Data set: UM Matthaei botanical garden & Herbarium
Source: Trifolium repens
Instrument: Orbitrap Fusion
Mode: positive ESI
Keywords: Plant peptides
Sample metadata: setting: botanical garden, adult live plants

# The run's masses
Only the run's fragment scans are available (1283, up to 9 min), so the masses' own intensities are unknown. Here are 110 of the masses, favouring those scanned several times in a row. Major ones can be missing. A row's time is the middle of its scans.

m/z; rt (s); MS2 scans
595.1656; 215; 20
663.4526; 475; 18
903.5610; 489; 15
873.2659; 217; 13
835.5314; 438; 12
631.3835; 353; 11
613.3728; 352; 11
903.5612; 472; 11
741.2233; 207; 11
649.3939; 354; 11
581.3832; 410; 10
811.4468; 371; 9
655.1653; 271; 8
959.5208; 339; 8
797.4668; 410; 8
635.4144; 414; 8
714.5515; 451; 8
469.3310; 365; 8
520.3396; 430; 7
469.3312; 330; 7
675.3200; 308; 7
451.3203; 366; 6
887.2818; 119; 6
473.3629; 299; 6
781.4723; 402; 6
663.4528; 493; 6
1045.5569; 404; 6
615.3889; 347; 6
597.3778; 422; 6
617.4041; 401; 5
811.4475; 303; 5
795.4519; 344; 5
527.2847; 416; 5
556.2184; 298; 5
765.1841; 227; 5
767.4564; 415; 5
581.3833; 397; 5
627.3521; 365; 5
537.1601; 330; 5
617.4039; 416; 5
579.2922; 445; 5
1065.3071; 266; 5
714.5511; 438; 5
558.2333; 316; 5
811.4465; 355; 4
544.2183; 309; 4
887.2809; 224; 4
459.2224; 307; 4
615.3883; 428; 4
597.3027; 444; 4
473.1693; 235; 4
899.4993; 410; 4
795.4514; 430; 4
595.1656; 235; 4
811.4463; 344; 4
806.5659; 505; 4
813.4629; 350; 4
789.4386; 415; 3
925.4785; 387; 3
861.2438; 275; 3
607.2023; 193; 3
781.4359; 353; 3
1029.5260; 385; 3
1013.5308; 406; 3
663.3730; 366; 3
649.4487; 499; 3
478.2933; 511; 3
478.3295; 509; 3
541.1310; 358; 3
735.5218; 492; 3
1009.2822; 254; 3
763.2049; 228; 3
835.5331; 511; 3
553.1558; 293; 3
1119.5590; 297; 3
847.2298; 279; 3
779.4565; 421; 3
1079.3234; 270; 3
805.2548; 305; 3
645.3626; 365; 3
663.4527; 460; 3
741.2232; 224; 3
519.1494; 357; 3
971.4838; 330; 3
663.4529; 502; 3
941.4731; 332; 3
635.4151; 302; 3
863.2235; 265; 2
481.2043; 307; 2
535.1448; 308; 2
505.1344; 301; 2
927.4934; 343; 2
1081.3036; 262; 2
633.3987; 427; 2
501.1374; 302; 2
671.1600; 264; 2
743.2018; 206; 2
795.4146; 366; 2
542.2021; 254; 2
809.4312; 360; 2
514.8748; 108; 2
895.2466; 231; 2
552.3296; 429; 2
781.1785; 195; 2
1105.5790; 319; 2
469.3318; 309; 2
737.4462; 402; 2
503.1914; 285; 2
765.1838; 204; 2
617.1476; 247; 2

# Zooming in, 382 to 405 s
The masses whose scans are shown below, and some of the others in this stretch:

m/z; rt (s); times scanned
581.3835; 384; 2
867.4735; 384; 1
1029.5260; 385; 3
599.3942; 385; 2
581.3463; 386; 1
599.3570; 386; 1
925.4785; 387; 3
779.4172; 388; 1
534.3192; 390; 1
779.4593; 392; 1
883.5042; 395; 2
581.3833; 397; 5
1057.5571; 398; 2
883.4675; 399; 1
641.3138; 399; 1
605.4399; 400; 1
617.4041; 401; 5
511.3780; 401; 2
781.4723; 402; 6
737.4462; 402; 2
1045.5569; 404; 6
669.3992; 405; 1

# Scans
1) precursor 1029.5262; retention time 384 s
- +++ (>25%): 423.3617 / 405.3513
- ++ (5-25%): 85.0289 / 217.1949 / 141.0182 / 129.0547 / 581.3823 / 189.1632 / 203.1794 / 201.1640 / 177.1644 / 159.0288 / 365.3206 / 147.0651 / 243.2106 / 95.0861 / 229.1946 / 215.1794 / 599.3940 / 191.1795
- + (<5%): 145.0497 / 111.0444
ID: [M+H]+ of C51H80O21; probably Pisumsaponin I, CC1OC(OC2C(OC3C(OC4CCC5(C)C(CCC6(C)C5CC=C5C7CC(C)(C)CC(OC(=O)CC(=O)O)C7(C)CCC56C)C4(C)CO)OC(C(=O)O)C(O)C3O)OC(CO)C(O)C2O)C(O)C(O)C1O or a near isomer. Likely class: Prenol lipids.
Ranked candidates for C51H80O21 [M+H]+: Pisumsaponin I, CC1OC(OC2C(OC3C(OC4CCC5(C)C(CCC6(C)C5CC=C5C7CC(C)(C)CC(OC(=O)CC(=O)O)C7(C)CCC56C)C4(C)CO)OC(C(=O)O)C(O)C3O)OC(CO)C(O)C2O)C(O)C(O)C1O 8% | 3-(4'O-Malonyl)Rha(1-2)Gal(1-2)GluA-Soyasaponenol B( NMR), CC1OC(OC2C(OC3C(OC4CCC5(C)C(CCC6(C)C5CC=C5C7CC(C)(C)CC(O)C7(C)CCC56C)C4(C)CO)OC(C(=O)O)C(O)C3O)OC(CO)C(O)C2O)C(O)C(O)C1OC(=O)CC(=O)O 6% | other 86%
Peak formulas, by exact mass: m/z 85.0289 C4H5O2+ | m/z 95.0861 C7H11+ | m/z 111.0444 C6H7O2+ | m/z 129.0547 C6H9O3+ | m/z 141.0182 C6H5O4+ | m/z 145.0497 C6H9O4+ | m/z 147.0651 C6H11O4+ | m/z 159.0288 C6H7O5+ | m/z 177.1644 C13H21+ | m/z 189.1632 C14H21+ | m/z 191.1795 C14H23+ | m/z 201.1640 C15H21+ | m/z 203.1794 C15H23+ | m/z 215.1794 C16H23+ | m/z 217.1949 C16H25+ | m/z 229.1946 C17H25+ | m/z 243.2106 C18H27+ | m/z 365.3206 C27H41+ | m/z 405.3513 C30H45+ | m/z 423.3617 C30H47O+ | m/z 581.3823 C36H53O6+ | m/z 599.3940 C36H55O7+

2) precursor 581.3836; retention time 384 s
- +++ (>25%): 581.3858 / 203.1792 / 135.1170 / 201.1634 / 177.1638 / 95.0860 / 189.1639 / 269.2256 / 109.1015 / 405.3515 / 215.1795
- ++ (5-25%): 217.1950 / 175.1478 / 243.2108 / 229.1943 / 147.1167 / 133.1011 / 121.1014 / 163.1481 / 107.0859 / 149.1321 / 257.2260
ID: Best ion formula, uncertain: C36H53O6+.
Peak formulas, by exact mass: m/z 95.0860 C7H11+ | m/z 107.0859 C8H11+ | m/z 109.1015 C8H13+ | m/z 121.1014 C9H13+ | m/z 133.1011 C10H13+ | m/z 135.1170 C10H15+ | m/z 147.1167 C11H15+ | m/z 149.1321 C11H17+ | m/z 163.1481 C12H19+ | m/z 175.1478 C13H19+ | m/z 177.1638 C13H21+ | m/z 189.1639 C14H21+ | m/z 201.1634 C15H21+ | m/z 203.1792 C15H23+ | m/z 215.1795 C16H23+ | m/z 217.1950 C16H25+ | m/z 229.1943 C17H25+ | m/z 243.2108 C18H27+ | m/z 257.2260 C19H29+ | m/z 269.2256 C20H29+ | m/z 405.3515 C30H45+ | m/z 581.3858 C36H53O6+ (precursor)

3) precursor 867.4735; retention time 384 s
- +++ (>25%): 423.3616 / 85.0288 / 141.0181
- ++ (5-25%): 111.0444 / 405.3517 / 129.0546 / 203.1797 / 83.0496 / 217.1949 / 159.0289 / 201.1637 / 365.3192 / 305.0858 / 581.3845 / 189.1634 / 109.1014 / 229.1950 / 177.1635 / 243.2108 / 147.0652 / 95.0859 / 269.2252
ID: Likely formula C45H70O16 ([M+H]+, ion C45H71O16+). Likely class: Prenol lipids.
Peak formulas, by exact mass: m/z 83.0496 C5H7O+ | m/z 85.0288 C4H5O2+ | m/z 95.0859 C7H11+ | m/z 109.1014 C8H13+ | m/z 111.0444 C6H7O2+ | m/z 129.0546 C6H9O3+ | m/z 141.0181 C6H5O4+ | m/z 147.0652 C6H11O4+ | m/z 159.0289 C6H7O5+ | m/z 177.1635 C13H21+ | m/z 189.1634 C14H21+ | m/z 201.1637 C15H21+ | m/z 203.1797 C15H23+ | m/z 217.1949 C16H25+ | m/z 229.1950 C17H25+ | m/z 243.2108 C18H27+ | m/z 305.0858 C12H17O9+ | m/z 365.3192 C27H41+ | m/z 405.3517 C30H45+ | m/z 423.3616 C30H47O+ | m/z 581.3845 C36H53O6+

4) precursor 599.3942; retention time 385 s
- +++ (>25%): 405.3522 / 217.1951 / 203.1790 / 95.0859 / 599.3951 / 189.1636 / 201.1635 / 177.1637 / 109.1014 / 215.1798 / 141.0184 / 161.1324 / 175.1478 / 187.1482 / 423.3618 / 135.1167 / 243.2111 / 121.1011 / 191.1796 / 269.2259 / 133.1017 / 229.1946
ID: Tentatively soyasapogenol B 3-O-beta-glucuronide, CC1(C)CC(O)C2(C)CCC3(C)C(=CCC4C5(C)CCC(OC6OC(C(=O)O)C(O)C(O)C6O)C(C)(CO)C5CCC43C)C2C1 or a related isomer (C36H58O9, [M+H-2H2O]+).
Ranked candidates for C36H58O9 [M+H-2H2O]+: soyasapogenol B 3-O-beta-glucuronide, CC1(C)CC(O)C2(C)CCC3(C)C(=CCC4C5(C)CCC(OC6OC(C(=O)O)C(O)C(O)C6O)C(C)(CO)C5CCC43C)C2C1 24% | other 76%
Peak formulas, by exact mass: m/z 95.0859 C7H11+ | m/z 109.1014 C8H13+ | m/z 121.1011 C9H13+ | m/z 133.1017 C10H13+ | m/z 135.1167 C10H15+ | m/z 141.0184 C6H5O4+ | m/z 161.1324 C12H17+ | m/z 175.1478 C13H19+ | m/z 177.1637 C13H21+ | m/z 187.1482 C14H19+ | m/z 189.1636 C14H21+ | m/z 191.1796 C14H23+ | m/z 201.1635 C15H21+ | m/z 203.1790 C15H23+ | m/z 215.1798 C16H23+ | m/z 217.1951 C16H25+ | m/z 229.1946 C17H25+ | m/z 243.2111 C18H27+ | m/z 269.2259 C20H29+ | m/z 405.3522 C30H45+ | m/z 423.3618 C30H47O+ | m/z 599.3951 C36H55O7+ (precursor)

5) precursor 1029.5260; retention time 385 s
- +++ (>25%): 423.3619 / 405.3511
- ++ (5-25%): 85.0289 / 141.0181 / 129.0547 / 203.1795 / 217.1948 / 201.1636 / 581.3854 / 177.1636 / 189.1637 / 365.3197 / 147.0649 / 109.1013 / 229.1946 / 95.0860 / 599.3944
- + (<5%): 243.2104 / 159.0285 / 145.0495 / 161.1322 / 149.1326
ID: [M+H]+ of C51H80O21; probably Pisumsaponin I, CC1OC(OC2C(OC3C(OC4CCC5(C)C(CCC6(C)C5CC=C5C7CC(C)(C)CC(OC(=O)CC(=O)O)C7(C)CCC56C)C4(C)CO)OC(C(=O)O)C(O)C3O)OC(CO)C(O)C2O)C(O)C(O)C1O or a near isomer. Likely class: Prenol lipids.
Ranked candidates for C51H80O21 [M+H]+: Pisumsaponin I, CC1OC(OC2C(OC3C(OC4CCC5(C)C(CCC6(C)C5CC=C5C7CC(C)(C)CC(OC(=O)CC(=O)O)C7(C)CCC56C)C4(C)CO)OC(C(=O)O)C(O)C3O)OC(CO)C(O)C2O)C(O)C(O)C1O 8% | 3-(4'O-Malonyl)Rha(1-2)Gal(1-2)GluA-Soyasaponenol B( NMR), CC1OC(OC2C(OC3C(OC4CCC5(C)C(CCC6(C)C5CC=C5C7CC(C)(C)CC(O)C7(C)CCC56C)C4(C)CO)OC(C(=O)O)C(O)C3O)OC(CO)C(O)C2O)C(O)C(O)C1OC(=O)CC(=O)O 6% | other 86%
Peak formulas, by exact mass: m/z 85.0289 C4H5O2+ | m/z 95.0860 C7H11+ | m/z 109.1013 C8H13+ | m/z 129.0547 C6H9O3+ | m/z 141.0181 C6H5O4+ | m/z 145.0495 C6H9O4+ | m/z 147.0649 C6H11O4+ | m/z 149.1326 C11H17+ | m/z 159.0285 C6H7O5+ | m/z 161.1322 C12H17+ | m/z 177.1636 C13H21+ | m/z 189.1637 C14H21+ | m/z 201.1636 C15H21+ | m/z 203.1795 C15H23+ | m/z 217.1948 C16H25+ | m/z 229.1946 C17H25+ | m/z 243.2104 C18H27+ | m/z 365.3197 C27H41+ | m/z 405.3511 C30H45+ | m/z 423.3619 C30H47O+ | m/z 581.3854 C36H53O6+ | m/z 599.3944 C36H55O7+

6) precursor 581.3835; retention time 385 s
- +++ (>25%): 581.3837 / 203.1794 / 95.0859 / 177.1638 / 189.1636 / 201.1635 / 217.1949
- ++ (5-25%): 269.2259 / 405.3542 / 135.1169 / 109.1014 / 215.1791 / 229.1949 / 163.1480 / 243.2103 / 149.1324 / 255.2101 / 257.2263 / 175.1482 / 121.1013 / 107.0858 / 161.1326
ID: Best ion formula, uncertain: C36H53O6+.
Peak formulas, by exact mass: m/z 95.0859 C7H11+ | m/z 107.0858 C8H11+ | m/z 109.1014 C8H13+ | m/z 121.1013 C9H13+ | m/z 135.1169 C10H15+ | m/z 149.1324 C11H17+ | m/z 161.1326 C12H17+ | m/z 163.1480 C12H19+ | m/z 175.1482 C13H19+ | m/z 177.1638 C13H21+ | m/z 189.1636 C14H21+ | m/z 201.1635 C15H21+ | m/z 203.1794 C15H23+ | m/z 215.1791 C16H23+ | m/z 217.1949 C16H25+ | m/z 229.1949 C17H25+ | m/z 243.2103 C18H27+ | m/z 255.2101 C19H27+ | m/z 257.2263 C19H29+ | m/z 269.2259 C20H29+ | m/z 405.3542 C30H45+ | m/z 581.3837 C36H53O6+ (precursor)

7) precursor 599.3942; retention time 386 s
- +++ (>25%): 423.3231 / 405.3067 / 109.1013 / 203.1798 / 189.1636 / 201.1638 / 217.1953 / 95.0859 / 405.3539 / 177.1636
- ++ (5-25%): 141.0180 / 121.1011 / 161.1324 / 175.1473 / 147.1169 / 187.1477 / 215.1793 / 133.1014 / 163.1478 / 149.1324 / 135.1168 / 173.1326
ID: The ion is C36H55O7+.
Peak formulas, by exact mass: m/z 95.0859 C7H11+ | m/z 109.1013 C8H13+ | m/z 121.1011 C9H13+ | m/z 133.1014 C10H13+ | m/z 135.1168 C10H15+ | m/z 141.0180 C6H5O4+ | m/z 147.1169 C11H15+ | m/z 149.1324 C11H17+ | m/z 161.1324 C12H17+ | m/z 163.1478 C12H19+ | m/z 173.1326 C13H17+ | m/z 177.1636 C13H21+ | m/z 187.1477 C14H19+ | m/z 189.1636 C14H21+ | m/z 201.1638 C15H21+ | m/z 203.1798 C15H23+ | m/z 215.1793 C16H23+ | m/z 217.1953 C16H25+ | m/z 405.3539 C30H45+

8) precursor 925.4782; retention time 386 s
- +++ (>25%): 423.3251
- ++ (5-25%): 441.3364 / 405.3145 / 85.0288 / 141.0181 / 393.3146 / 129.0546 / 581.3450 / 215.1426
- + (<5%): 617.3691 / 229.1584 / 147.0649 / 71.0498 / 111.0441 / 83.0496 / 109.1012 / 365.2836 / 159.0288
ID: The ion is C47H73O18+.
Peak formulas, by exact mass: m/z 85.0288 C4H5O2+ | m/z 129.0546 C6H9O3+ | m/z 141.0181 C6H5O4+ | m/z 215.1426 C15H19O+ | m/z 393.3146 C28H41O+ | m/z 405.3145 C29H41O+ | m/z 423.3251 C29H43O2+ | m/z 441.3364 C29H45O3+ | m/z 581.3450 C35H49O7+ | m/z 617.3691 C35H53O9+

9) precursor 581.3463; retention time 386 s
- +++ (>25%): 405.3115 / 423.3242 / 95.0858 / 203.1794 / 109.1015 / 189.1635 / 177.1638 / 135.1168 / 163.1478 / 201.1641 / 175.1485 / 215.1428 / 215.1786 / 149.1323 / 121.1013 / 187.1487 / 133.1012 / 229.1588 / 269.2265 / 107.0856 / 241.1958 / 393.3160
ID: Fragments with one fitting formula: 163.1478 C12H19+, 149.1323 C11H17+, 135.1168 C10H15+, 133.1012 C10H13+, 121.1013 C9H13+, 109.1015 C8H13+, 107.0856 C8H11+, 95.0858 C7H11+. Candidate ion formulas, none certain: C28H54O10P+, score 0.48. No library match.

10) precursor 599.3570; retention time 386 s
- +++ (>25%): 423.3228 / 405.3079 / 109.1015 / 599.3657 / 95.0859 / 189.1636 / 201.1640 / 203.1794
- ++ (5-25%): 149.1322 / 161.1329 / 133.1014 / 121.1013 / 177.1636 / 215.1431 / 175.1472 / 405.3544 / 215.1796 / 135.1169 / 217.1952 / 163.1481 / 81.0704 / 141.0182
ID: Best ion formula, uncertain: C35H51O8+.
Peak formulas, by exact mass: m/z 81.0704 C6H9+ | m/z 95.0859 C7H11+ | m/z 109.1015 C8H13+ | m/z 121.1013 C9H13+ | m/z 133.1014 C10H13+ | m/z 135.1169 C10H15+ | m/z 141.0182 C6H5O4+ | m/z 149.1322 C11H17+ | m/z 161.1329 C12H17+ | m/z 163.1481 C12H19+ | m/z 177.1636 C13H21+ | m/z 189.1636 C14H21+ | m/z 201.1640 C15H21+ | m/z 203.1794 C15H23+ | m/z 215.1431 C15H19O+ | m/z 215.1796 C16H23+ | m/z 217.1952 C16H25+ | m/z 599.3657 C35H51O8+ (precursor)

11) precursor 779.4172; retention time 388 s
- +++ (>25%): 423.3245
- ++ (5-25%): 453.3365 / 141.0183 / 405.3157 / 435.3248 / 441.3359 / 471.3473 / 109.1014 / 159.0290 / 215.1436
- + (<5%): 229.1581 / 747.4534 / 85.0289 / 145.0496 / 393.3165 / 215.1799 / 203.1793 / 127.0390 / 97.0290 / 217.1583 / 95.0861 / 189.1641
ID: Likely formula C39H64O14 ([M+Na]+, ion C39H64NaO14+). This ion alone may not settle the call.
Peak formulas, by exact mass: m/z 85.0289 C4H5O2+ | m/z 109.1014 C8H13+ | m/z 141.0183 C6H5O4+ | m/z 159.0290 C6H7O5+ | m/z 215.1436 C15H19O+ | m/z 229.1581 C16H21O+ | m/z 405.3157 C29H41O+

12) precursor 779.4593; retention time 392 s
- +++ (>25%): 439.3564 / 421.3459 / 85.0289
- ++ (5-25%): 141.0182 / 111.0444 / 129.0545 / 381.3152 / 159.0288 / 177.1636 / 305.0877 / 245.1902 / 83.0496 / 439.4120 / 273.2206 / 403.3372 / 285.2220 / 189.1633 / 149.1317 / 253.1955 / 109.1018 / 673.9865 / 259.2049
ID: Likely formula C42H66O13 ([M+H]+, ion C42H67O13+). Likely class: Prenol lipids.
Peak formulas, by exact mass: m/z 83.0496 C5H7O+ | m/z 85.0289 C4H5O2+ | m/z 109.1018 C8H13+ | m/z 111.0444 C6H7O2+ | m/z 129.0545 C6H9O3+ | m/z 141.0182 C6H5O4+ | m/z 159.0288 C6H7O5+ | m/z 177.1636 C13H21+ | m/z 189.1633 C14H21+ | m/z 245.1902 C17H25O+ | m/z 253.1955 C19H25+ | m/z 259.2049 C18H27O+ | m/z 273.2206 C19H29O+ | m/z 285.2220 C20H29O+ | m/z 305.0877 C12H17O9+ | m/z 381.3152 C27H41O+ | m/z 403.3372 C30H43+ | m/z 421.3459 C30H45O+ | m/z 439.3564 C30H47O2+

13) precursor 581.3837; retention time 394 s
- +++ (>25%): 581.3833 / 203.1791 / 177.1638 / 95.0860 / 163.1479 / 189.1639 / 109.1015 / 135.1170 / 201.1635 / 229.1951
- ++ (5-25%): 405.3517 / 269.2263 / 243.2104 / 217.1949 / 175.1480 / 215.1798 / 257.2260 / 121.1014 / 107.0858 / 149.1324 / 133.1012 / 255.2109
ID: Best ion formula, uncertain: C36H53O6+.
Peak formulas, by exact mass: m/z 95.0860 C7H11+ | m/z 107.0858 C8H11+ | m/z 109.1015 C8H13+ | m/z 121.1014 C9H13+ | m/z 133.1012 C10H13+ | m/z 135.1170 C10H15+ | m/z 149.1324 C11H17+ | m/z 163.1479 C12H19+ | m/z 175.1480 C13H19+ | m/z 177.1638 C13H21+ | m/z 189.1639 C14H21+ | m/z 201.1635 C15H21+ | m/z 203.1791 C15H23+ | m/z 215.1798 C16H23+ | m/z 217.1949 C16H25+ | m/z 229.1951 C17H25+ | m/z 243.2104 C18H27+ | m/z 255.2109 C19H27+ | m/z 257.2260 C19H29+ | m/z 269.2263 C20H29+ | m/z 405.3517 C30H45+ | m/z 581.3833 C36H53O6+ (precursor)

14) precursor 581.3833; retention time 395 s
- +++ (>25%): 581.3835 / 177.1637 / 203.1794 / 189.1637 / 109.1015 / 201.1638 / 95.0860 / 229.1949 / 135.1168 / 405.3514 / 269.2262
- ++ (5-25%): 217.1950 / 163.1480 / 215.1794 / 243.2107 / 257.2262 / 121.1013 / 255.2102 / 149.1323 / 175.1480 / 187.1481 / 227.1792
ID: Best ion formula, uncertain: C36H53O6+.
Peak formulas, by exact mass: m/z 95.0860 C7H11+ | m/z 109.1015 C8H13+ | m/z 121.1013 C9H13+ | m/z 135.1168 C10H15+ | m/z 149.1323 C11H17+ | m/z 163.1480 C12H19+ | m/z 175.1480 C13H19+ | m/z 177.1637 C13H21+ | m/z 187.1481 C14H19+ | m/z 189.1637 C14H21+ | m/z 201.1638 C15H21+ | m/z 203.1794 C15H23+ | m/z 215.1794 C16H23+ | m/z 217.1950 C16H25+ | m/z 227.1792 C17H23+ | m/z 229.1949 C17H25+ | m/z 243.2107 C18H27+ | m/z 255.2102 C19H27+ | m/z 257.2262 C19H29+ | m/z 269.2262 C20H29+ | m/z 405.3514 C30H45+ | m/z 581.3835 C36H53O6+ (precursor)

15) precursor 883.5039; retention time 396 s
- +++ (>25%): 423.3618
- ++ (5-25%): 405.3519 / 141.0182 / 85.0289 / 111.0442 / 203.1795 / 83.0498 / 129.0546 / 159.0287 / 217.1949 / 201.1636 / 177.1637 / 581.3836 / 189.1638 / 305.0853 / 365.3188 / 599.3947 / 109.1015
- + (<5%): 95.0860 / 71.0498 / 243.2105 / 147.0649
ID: Likely formula C46H74O16 ([M+H]+, ion C46H75O16+). Likely class: Prenol lipids.
Peak formulas, by exact mass: m/z 71.0498 C4H7O+ | m/z 83.0498 C5H7O+ | m/z 85.0289 C4H5O2+ | m/z 95.0860 C7H11+ | m/z 109.1015 C8H13+ | m/z 111.0442 C6H7O2+ | m/z 129.0546 C6H9O3+ | m/z 141.0182 C6H5O4+ | m/z 147.0649 C6H11O4+ | m/z 159.0287 C6H7O5+ | m/z 177.1637 C13H21+ | m/z 189.1638 C14H21+ | m/z 201.1636 C15H21+ | m/z 203.1795 C15H23+ | m/z 217.1949 C16H25+ | m/z 243.2105 C18H27+ | m/z 405.3519 C30H45+ | m/z 423.3618 C30H47O+ | m/z 581.3836 C36H53O6+ | m/z 599.3947 C36H55O7+

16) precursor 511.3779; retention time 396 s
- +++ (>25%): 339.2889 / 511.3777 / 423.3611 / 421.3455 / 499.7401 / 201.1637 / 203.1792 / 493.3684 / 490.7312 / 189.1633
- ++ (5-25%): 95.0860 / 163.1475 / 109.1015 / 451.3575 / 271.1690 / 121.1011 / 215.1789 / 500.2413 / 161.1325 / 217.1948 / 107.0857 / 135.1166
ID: The ion is C33H51O4+. Likely class: Prenol lipids.
Peak formulas, by exact mass: m/z 95.0860 C7H11+ | m/z 107.0857 C8H11+ | m/z 109.1015 C8H13+ | m/z 121.1011 C9H13+ | m/z 135.1166 C10H15+ | m/z 161.1325 C12H17+ | m/z 163.1475 C12H19+ | m/z 189.1633 C14H21+ | m/z 201.1637 C15H21+ | m/z 203.1792 C15H23+ | m/z 215.1789 C16H23+ | m/z 217.1948 C16H25+ | m/z 271.1690 C18H23O2+ | m/z 339.2889 C21H39O3+ | m/z 421.3455 C30H45O+ (loss of C3H6O3) | m/z 423.3611 C30H47O+ (loss of C3H4O3) | m/z 451.3575 C31H47O2+ (loss of C2H4O2) | m/z 493.3684 C33H49O3+ (loss of H2O) | m/z 511.3777 C33H51O4+ (precursor)

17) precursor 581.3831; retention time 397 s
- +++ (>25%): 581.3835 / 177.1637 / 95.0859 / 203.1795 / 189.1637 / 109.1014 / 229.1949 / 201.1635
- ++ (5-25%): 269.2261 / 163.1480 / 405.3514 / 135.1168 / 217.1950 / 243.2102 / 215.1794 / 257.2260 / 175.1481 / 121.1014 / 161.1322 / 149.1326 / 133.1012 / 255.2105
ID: Best ion formula, uncertain: C36H53O6+.
Peak formulas, by exact mass: m/z 95.0859 C7H11+ | m/z 109.1014 C8H13+ | m/z 121.1014 C9H13+ | m/z 133.1012 C10H13+ | m/z 135.1168 C10H15+ | m/z 149.1326 C11H17+ | m/z 161.1322 C12H17+ | m/z 163.1480 C12H19+ | m/z 175.1481 C13H19+ | m/z 177.1637 C13H21+ | m/z 189.1637 C14H21+ | m/z 201.1635 C15H21+ | m/z 203.1795 C15H23+ | m/z 215.1794 C16H23+ | m/z 217.1950 C16H25+ | m/z 229.1949 C17H25+ | m/z 243.2102 C18H27+ | m/z 255.2105 C19H27+ | m/z 257.2260 C19H29+ | m/z 269.2261 C20H29+ | m/z 405.3514 C30H45+ | m/z 581.3835 C36H53O6+ (precursor)

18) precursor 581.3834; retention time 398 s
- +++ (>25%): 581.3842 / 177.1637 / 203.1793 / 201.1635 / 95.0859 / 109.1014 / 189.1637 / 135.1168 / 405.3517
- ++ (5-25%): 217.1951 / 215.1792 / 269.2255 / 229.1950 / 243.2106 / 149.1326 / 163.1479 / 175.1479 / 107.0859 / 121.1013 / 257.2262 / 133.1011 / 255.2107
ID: Best ion formula, uncertain: C36H53O6+.
Peak formulas, by exact mass: m/z 95.0859 C7H11+ | m/z 107.0859 C8H11+ | m/z 109.1014 C8H13+ | m/z 121.1013 C9H13+ | m/z 133.1011 C10H13+ | m/z 135.1168 C10H15+ | m/z 149.1326 C11H17+ | m/z 163.1479 C12H19+ | m/z 175.1479 C13H19+ | m/z 177.1637 C13H21+ | m/z 189.1637 C14H21+ | m/z 201.1635 C15H21+ | m/z 203.1793 C15H23+ | m/z 215.1792 C16H23+ | m/z 217.1951 C16H25+ | m/z 229.1950 C17H25+ | m/z 243.2106 C18H27+ | m/z 255.2107 C19H27+ | m/z 257.2262 C19H29+ | m/z 269.2255 C20H29+ | m/z 405.3517 C30H45+ | m/z 581.3842 C36H53O6+ (precursor)

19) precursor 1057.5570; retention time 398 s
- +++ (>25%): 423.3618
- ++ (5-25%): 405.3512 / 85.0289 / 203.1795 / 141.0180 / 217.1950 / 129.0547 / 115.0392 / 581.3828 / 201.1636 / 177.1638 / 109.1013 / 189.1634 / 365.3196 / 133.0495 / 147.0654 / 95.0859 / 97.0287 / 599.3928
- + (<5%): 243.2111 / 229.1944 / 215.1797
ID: The ion is C53H85O21+.
Peak formulas, by exact mass: m/z 85.0289 C4H5O2+ | m/z 95.0859 C7H11+ | m/z 97.0287 C5H5O2+ | m/z 109.1013 C8H13+ | m/z 115.0392 C5H7O3+ | m/z 129.0547 C6H9O3+ | m/z 133.0495 C5H9O4+ | m/z 141.0180 C6H5O4+ | m/z 147.0654 C6H11O4+ | m/z 177.1638 C13H21+ | m/z 189.1634 C14H21+ | m/z 201.1636 C15H21+ | m/z 203.1795 C15H23+ | m/z 215.1797 C16H23+ | m/z 217.1950 C16H25+ | m/z 229.1944 C17H25+ | m/z 243.2111 C18H27+ | m/z 365.3196 C27H41+ | m/z 405.3512 C30H45+ | m/z 423.3618 C30H47O+ | m/z 599.3928 C36H55O7+

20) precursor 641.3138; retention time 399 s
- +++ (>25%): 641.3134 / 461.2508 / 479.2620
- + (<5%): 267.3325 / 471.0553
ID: The ion is C30H50NaO13+.
Peak formulas, by exact mass: m/z 461.2508 C24H38NaO7+ | m/z 479.2620 C24H40NaO8+ | m/z 641.3134 C30H50NaO13+ (precursor)

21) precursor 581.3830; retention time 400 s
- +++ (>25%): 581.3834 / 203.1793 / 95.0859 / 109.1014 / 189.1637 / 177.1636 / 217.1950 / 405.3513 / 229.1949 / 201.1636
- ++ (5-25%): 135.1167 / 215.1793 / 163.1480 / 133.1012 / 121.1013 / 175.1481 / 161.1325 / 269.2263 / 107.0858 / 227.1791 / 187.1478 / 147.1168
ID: Best ion formula, uncertain: C36H53O6+.
Peak formulas, by exact mass: m/z 95.0859 C7H11+ | m/z 107.0858 C8H11+ | m/z 109.1014 C8H13+ | m/z 121.1013 C9H13+ | m/z 133.1012 C10H13+ | m/z 135.1167 C10H15+ | m/z 147.1168 C11H15+ | m/z 161.1325 C12H17+ | m/z 163.1480 C12H19+ | m/z 175.1481 C13H19+ | m/z 177.1636 C13H21+ | m/z 187.1478 C14H19+ | m/z 189.1637 C14H21+ | m/z 201.1636 C15H21+ | m/z 203.1793 C15H23+ | m/z 215.1793 C16H23+ | m/z 217.1950 C16H25+ | m/z 227.1791 C17H23+ | m/z 229.1949 C17H25+ | m/z 269.2263 C20H29+ | m/z 405.3513 C30H45+ | m/z 581.3834 C36H53O6+ (precursor)

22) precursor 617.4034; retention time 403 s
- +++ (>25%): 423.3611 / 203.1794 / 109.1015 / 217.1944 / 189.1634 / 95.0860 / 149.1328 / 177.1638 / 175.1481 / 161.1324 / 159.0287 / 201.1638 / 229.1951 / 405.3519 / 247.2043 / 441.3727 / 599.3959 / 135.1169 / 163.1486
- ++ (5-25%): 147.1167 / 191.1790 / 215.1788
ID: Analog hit: a known compound | CC(=O)OCC1(C)C(OC(C)=O)CCC2(C)CC3CCC4=C(CC(=O)C5C4(C)CCC(OC(C)=O)C5(C)C)CC3(C)CC21 | [M+H]+ | delta +18.0106 | +H2O. 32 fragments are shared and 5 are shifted. Ion formula C36H57O8+. Reads as water added: a hydrated form, or a less dehydrated ion of the same compound. The formula is firmer than the structure.
Peak formulas, by exact mass: m/z 95.0860 C7H11+ | m/z 109.1015 C8H13+ | m/z 135.1169 C10H15+ | m/z 147.1167 C11H15+ | m/z 149.1328 C11H17+ | m/z 159.0287 C6H7O5+ | m/z 161.1324 C12H17+ | m/z 163.1486 C12H19+ | m/z 175.1481 C13H19+ | m/z 177.1638 C13H21+ | m/z 189.1634 C14H21+ | m/z 191.1790 C14H23+ | m/z 201.1638 C15H21+ | m/z 203.1794 C15H23+ | m/z 215.1788 C16H23+ | m/z 217.1944 C16H25+ | m/z 229.1951 C17H25+ | m/z 405.3519 C30H45+ | m/z 423.3611 C30H47O+ | m/z 441.3727 C30H49O2+ | m/z 599.3959 C36H55O7+ (loss of H2O)

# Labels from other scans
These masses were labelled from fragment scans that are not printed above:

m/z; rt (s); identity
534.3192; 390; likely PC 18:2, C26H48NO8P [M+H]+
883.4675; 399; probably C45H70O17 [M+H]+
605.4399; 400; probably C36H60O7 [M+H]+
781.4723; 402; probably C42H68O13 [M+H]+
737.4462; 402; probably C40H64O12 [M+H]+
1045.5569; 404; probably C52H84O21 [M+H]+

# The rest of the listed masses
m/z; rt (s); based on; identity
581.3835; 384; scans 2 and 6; tentatively C36H53O6+
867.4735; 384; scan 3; probably C45H70O16 [M+H]+
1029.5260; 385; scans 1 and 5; likely Pisumsaponin I or an isomer, C51H80O21 [M+H]+
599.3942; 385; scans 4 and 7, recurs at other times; tentatively soyasapogenol B 3-O-beta-glucuronide or an isomer, C36H58O9 [M+H-2H2O]+ (perhaps background, or a peak's tail)
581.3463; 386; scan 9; unknown
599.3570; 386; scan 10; tentatively C35H51O8+
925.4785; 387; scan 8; C47H73O18+
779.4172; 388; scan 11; probably C39H64O14 [M+Na]+
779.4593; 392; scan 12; probably C42H66O13 [M+H]+
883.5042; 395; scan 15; probably C46H74O16 [M+H]+
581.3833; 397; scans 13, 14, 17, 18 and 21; tentatively C36H53O6+
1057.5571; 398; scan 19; C53H85O21+
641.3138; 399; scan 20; C30H50NaO13+
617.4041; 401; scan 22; C36H57O8+
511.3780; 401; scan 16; C33H51O4+
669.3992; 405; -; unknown